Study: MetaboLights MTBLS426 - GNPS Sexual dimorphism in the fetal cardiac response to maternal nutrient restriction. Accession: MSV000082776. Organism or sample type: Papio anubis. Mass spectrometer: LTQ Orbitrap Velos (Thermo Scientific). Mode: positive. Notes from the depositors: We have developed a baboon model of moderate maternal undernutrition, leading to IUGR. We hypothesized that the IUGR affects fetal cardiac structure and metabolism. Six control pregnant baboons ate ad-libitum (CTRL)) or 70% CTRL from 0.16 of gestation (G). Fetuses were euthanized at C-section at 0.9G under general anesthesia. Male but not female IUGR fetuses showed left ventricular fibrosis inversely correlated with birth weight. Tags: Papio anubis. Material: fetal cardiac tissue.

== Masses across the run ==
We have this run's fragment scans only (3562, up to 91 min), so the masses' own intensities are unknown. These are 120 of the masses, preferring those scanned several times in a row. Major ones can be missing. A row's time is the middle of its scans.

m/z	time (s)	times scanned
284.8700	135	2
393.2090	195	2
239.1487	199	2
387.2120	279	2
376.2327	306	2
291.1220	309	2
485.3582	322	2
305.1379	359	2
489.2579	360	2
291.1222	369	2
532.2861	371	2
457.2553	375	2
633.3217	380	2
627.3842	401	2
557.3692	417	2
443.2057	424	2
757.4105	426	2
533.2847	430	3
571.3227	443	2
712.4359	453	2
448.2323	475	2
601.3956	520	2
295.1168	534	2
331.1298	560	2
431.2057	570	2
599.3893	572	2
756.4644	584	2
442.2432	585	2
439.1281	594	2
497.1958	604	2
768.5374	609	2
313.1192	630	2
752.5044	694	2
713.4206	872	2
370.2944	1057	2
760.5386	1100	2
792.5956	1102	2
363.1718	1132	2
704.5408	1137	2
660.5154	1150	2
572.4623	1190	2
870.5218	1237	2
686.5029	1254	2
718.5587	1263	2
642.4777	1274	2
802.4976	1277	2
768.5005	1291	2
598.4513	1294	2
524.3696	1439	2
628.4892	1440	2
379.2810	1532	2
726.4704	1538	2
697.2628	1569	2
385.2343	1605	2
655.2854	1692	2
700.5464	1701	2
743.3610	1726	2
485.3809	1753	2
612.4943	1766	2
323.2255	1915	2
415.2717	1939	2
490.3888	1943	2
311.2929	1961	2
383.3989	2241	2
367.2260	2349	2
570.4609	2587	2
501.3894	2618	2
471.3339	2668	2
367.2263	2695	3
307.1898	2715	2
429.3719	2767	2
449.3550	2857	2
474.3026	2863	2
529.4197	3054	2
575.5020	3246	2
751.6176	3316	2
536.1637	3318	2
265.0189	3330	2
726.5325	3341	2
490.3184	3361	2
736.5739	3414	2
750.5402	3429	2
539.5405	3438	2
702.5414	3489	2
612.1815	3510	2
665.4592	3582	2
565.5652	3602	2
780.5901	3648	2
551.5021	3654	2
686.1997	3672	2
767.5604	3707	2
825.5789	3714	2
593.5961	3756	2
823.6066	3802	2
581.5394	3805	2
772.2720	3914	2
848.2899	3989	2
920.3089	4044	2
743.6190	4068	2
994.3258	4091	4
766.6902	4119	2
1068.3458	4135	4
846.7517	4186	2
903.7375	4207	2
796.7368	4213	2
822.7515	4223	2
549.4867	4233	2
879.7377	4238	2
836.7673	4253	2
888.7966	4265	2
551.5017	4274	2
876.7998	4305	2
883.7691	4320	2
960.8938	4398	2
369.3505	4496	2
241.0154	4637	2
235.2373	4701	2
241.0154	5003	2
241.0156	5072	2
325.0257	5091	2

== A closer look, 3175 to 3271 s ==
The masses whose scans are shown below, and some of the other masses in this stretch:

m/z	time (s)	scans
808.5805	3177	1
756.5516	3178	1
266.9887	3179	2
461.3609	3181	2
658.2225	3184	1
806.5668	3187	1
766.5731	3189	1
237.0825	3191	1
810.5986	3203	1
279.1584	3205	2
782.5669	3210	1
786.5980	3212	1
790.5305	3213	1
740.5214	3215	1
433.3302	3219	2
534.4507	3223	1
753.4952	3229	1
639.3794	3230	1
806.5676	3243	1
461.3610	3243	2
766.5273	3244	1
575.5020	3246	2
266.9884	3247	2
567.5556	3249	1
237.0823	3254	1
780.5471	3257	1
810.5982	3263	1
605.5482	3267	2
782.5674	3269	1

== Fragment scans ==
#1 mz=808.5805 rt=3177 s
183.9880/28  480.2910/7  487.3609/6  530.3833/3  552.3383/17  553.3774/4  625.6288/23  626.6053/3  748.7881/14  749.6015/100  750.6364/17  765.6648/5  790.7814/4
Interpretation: Ion formula probably C44H84NNaO8P+.

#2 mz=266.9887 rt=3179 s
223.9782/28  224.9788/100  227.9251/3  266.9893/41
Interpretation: Likely inorganic or metal-containing ion.

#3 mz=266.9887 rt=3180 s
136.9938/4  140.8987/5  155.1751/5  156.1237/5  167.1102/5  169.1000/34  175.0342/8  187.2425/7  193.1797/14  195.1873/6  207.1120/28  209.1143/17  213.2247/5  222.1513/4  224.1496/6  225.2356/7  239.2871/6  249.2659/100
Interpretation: Likely inorganic or metal-containing ion. This scan alone may not settle the call.

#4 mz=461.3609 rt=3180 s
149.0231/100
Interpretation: Ion formula probably C29H49O4+.
Peak assignments: m/z 149.0231 C8H5O3+
Possible structures for C29H48O4 [M+H]+ (probability): 1-O-decyl 2-O-undecyl benzene-1,2-dicarboxylate, CCCCCCCCCCCOC(=O)c1ccccc1C(=O)OCCCCCCCCCC, p=0.20 | 1-O-decyl 2-O-(9-methyldecyl) benzene-1,2-dicarboxylate, CCCCCCCCCCOC(=O)c1ccccc1C(=O)OCCCCCCCCC(C)C, p=0.06 | 1-O-hexadecyl 2-O-(3-methylbutyl) benzene-1,2-dicarboxylate, CCCCCCCCCCCCCCCCOC(=O)c1ccccc1C(=O)OCCC(C)C, p=0.05 | 2-O-(8-methylnonyl) 1-O-undecyl benzene-1,2-dicarboxylate, CCCCCCCCCCCOC(=O)c1ccccc1C(=O)OCCCCCCCC(C)C, p=0.04 | 2-O-hexan-3-yl 1-O-pentadecyl benzene-1,2-dicarboxylate, CCCCCCCCCCCCCCCOC(=O)c1ccccc1C(=O)OC(CC)CCC, p=0.04 | not listed, p=0.61

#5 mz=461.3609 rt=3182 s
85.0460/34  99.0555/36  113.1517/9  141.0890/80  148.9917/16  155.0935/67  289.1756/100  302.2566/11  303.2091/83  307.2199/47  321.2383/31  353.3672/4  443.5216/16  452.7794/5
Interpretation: Ion formula probably C29H49O4+. This scan alone may not settle the call. Much of the strong signal is not assigned to this ion.

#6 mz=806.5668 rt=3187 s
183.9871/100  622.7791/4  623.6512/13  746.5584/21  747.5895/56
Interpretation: Ion formula probably C46H81NO8P+.

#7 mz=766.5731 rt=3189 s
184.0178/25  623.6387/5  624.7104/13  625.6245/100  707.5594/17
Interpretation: Ion formula probably C44H81NO7P+. Much of the strong signal is not assigned to this ion.

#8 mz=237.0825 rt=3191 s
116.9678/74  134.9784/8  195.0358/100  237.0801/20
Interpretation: Likely inorganic or metal-containing ion.

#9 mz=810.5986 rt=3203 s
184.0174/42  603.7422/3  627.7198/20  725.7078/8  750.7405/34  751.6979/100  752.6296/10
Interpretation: Ion formula probably C46H85NO8P+. Much of the strong signal is not assigned to this ion.

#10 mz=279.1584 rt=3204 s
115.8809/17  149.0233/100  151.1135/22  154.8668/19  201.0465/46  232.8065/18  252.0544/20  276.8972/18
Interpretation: Likely formula C16H22O4 ([M+H]+, ion C16H23O4+).

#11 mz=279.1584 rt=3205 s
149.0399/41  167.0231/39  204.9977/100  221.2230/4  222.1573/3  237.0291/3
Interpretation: Ion formula C16H23O4+; adduct and structure open. This scan alone may not settle the call. Much of the strong signal is not assigned to this ion.

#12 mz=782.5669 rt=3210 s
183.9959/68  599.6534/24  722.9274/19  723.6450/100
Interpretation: Ion formula probably C44H81NO8P+. Much of the strong signal is not assigned to this ion.

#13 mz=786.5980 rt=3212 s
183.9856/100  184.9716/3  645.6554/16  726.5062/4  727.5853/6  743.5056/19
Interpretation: Ion formula probably C44H85NO8P+. Much of the strong signal is not assigned to this ion.

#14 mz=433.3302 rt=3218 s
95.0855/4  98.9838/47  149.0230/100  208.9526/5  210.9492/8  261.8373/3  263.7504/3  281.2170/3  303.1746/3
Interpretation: Ion formula probably C27H45O4+.
Peak assignments: m/z 149.0230 C8H5O3+
Possible structures for C27H44O4 [M+H]+ (probability): 2-O-decyl 1-O-nonyl benzene-1,2-dicarboxylate, CCCCCCCCCCOC(=O)c1ccccc1C(=O)OCCCCCCCCC, p=0.16 | not listed, p=0.84

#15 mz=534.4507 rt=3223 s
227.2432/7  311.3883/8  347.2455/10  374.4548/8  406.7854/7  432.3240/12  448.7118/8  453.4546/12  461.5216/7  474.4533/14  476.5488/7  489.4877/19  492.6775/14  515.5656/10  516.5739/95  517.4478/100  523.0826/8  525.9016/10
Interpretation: Ion formula probably C33H60NO4+.

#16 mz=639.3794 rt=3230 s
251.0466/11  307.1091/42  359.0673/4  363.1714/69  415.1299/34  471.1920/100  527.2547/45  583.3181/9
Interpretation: Ranked ion formulas (unconfirmed): C38H56O6P+, score 0.34.

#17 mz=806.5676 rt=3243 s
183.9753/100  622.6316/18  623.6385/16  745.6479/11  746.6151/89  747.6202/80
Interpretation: Ion formula probably C46H81NO8P+. Much of the strong signal is not assigned to this ion.

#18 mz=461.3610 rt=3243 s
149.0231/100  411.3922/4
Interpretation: Likely formula C29H48O4 ([M+H]+, ion C29H49O4+).
Peak assignments: m/z 149.0231 C8H5O3+
Possible structures for C29H48O4 [M+H]+ (probability): 1-O-decyl 2-O-undecyl benzene-1,2-dicarboxylate, CCCCCCCCCCCOC(=O)c1ccccc1C(=O)OCCCCCCCCCC, p=0.16 | 2-henicosoxycarbonylbenzoic acid, CCCCCCCCCCCCCCCCCCCCCOC(=O)c1ccccc1C(=O)O, p=0.10 | 2-O-heptan-2-yl 1-O-tetradecyl benzene-1,2-dicarboxylate, CCCCCCCCCCCCCCOC(=O)c1ccccc1C(=O)OC(C)CCCCC, p=0.03 | not listed, p=0.71

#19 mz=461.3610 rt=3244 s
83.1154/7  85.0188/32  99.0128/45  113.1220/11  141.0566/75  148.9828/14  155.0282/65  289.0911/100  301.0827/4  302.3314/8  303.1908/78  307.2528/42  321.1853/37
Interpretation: Ion formula C29H49O4+; adduct and structure open. This scan alone may not settle the call. Much of the strong signal is not assigned to this ion.

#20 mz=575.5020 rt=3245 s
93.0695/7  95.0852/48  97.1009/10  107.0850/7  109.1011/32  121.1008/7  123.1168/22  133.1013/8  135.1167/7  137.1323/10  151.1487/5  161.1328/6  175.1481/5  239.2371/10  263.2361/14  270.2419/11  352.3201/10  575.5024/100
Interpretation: Likely formula C37H68O5 ([M+H-H2O]+, ion C37H67O4+).
Peak assignments: m/z 575.5024 precursor | m/z 263.2361 C18H31O+ | m/z 239.2371 C16H31O+ | m/z 175.1481 C13H19+ | m/z 161.1328 C12H17+ | m/z 151.1487 C11H19+ | m/z 137.1323 C10H17+ | m/z 135.1167 C10H15+ | m/z 133.1013 C10H13+ | m/z 123.1168 C9H15+ | m/z 121.1008 C9H13+ | m/z 109.1011 C8H13+ | m/z 107.0850 C8H11+ | m/z 97.1009 C7H13+ | m/z 95.0852 C7H11+ | m/z 93.0695 C7H9+

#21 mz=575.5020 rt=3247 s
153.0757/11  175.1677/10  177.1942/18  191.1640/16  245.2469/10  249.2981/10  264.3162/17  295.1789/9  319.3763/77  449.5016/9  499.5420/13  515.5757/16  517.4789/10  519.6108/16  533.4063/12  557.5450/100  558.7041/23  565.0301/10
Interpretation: Ion formula C37H67O4+; adduct and structure open. This scan alone may not settle the call.

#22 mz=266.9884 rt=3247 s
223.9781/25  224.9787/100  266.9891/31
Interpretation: Likely inorganic or metal-containing ion.

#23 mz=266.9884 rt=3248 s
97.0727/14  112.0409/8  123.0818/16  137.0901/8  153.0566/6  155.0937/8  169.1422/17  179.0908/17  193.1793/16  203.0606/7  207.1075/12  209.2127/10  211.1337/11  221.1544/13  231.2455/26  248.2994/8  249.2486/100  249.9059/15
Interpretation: Likely inorganic or metal-containing ion. This scan alone may not settle the call.

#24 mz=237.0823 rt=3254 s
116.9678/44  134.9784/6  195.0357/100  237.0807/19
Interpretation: Likely inorganic or metal-containing ion.

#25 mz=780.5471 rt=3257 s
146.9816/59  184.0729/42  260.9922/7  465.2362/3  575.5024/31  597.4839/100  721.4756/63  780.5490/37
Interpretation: Likely formula C42H80NO8P ([M+Na]+, ion C42H80NNaO8P+). Likely class: Glycerophospholipids.
Peak assignments: m/z 780.5490 precursor | m/z 721.4756 C39H71NaO8P+ loss of C3H9N | m/z 146.9816 C2H5NaO4P+

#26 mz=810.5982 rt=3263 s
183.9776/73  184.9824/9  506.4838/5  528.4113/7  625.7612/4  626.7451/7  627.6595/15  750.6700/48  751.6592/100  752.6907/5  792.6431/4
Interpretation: Ion formula probably C46H85NO8P+. Much of the strong signal is not assigned to this ion.

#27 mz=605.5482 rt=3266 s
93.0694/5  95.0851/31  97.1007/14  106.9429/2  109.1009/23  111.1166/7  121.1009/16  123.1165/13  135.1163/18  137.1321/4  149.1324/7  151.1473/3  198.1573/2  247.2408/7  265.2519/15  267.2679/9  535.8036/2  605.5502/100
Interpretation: Likely formula C39H74O5 ([M+H-H2O]+, ion C39H73O4+).
Peak assignments: m/z 605.5502 precursor | m/z 267.2679 C18H35O+ | m/z 265.2519 C18H33O+ | m/z 247.2408 C18H31+ | m/z 151.1473 C11H19+ | m/z 149.1324 C11H17+ | m/z 137.1321 C10H17+ | m/z 135.1163 C10H15+ | m/z 123.1165 C9H15+ | m/z 121.1009 C9H13+ | m/z 111.1166 C8H15+ | m/z 109.1009 C8H13+ | m/z 97.1007 C7H13+ | m/z 95.0851 C7H11+ | m/z 93.0694 C7H9+

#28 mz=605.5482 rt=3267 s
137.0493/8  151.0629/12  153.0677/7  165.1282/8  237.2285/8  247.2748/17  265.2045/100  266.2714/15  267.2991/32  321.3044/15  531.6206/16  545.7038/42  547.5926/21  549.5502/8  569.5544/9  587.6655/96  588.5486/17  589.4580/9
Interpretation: Ion formula C39H73O4+; adduct and structure open. This scan alone may not settle the call. Much of the strong signal is not assigned to this ion.

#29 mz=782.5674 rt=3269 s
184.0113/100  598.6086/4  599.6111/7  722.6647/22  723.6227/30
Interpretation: Ion formula probably C44H81NO8P+. This scan alone may not settle the call.

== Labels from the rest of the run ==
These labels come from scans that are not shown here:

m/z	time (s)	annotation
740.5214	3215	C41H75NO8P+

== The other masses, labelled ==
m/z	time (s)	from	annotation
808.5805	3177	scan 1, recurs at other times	tentatively C44H84NNaO8P+ (perhaps background, or a peak's tail)
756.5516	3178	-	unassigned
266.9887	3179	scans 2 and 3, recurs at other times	probably an inorganic or metal-containing ion (perhaps background, or a peak's tail)
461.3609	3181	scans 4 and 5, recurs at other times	tentatively C29H49O4+ (perhaps background, or a peak's tail)
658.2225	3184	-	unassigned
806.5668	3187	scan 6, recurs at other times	tentatively C46H81NO8P+ (perhaps background, or a peak's tail)
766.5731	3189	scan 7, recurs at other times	tentatively C44H81NO7P+ (the spectrum may be mixed) (perhaps background, or a peak's tail)
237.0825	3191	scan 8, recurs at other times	probably an inorganic or metal-containing ion (perhaps background, or a peak's tail)
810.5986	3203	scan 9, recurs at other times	tentatively C46H85NO8P+ (the spectrum may be mixed) (perhaps background, or a peak's tail)
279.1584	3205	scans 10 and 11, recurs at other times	probably C16H22O4 [M+H]+ (perhaps background, or a peak's tail)
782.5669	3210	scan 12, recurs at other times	tentatively C44H81NO8P+ (the spectrum may be mixed) (perhaps background, or a peak's tail)
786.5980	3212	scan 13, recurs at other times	tentatively C44H85NO8P+ (the spectrum may be mixed) (perhaps background, or a peak's tail)
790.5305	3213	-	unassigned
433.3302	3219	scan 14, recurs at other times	tentatively C27H45O4+ (perhaps background, or a peak's tail)
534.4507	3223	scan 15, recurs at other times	tentatively C33H60NO4+ (perhaps background, or a peak's tail)
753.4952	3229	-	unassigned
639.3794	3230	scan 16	unassigned
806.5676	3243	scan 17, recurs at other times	tentatively C46H81NO8P+ (the spectrum may be mixed) (perhaps background, or a peak's tail)
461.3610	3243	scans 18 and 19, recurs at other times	probably C29H48O4 [M+H]+ (perhaps background, or a peak's tail)
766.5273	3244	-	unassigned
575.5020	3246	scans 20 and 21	probably C37H68O5 [M+H-H2O]+
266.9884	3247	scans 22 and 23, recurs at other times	probably an inorganic or metal-containing ion (perhaps background, or a peak's tail)
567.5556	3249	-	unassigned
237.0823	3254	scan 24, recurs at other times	probably an inorganic or metal-containing ion (perhaps background, or a peak's tail)
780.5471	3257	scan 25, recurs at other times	probably C42H80NO8P [M+Na]+ (perhaps background, or a peak's tail)
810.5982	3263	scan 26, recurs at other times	tentatively C46H85NO8P+ (the spectrum may be mixed) (perhaps background, or a peak's tail)
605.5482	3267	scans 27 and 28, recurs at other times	probably C39H74O5 [M+H-H2O]+ (perhaps background, or a peak's tail)
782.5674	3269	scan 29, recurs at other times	tentatively C44H81NO8P+ (perhaps background, or a peak's tail)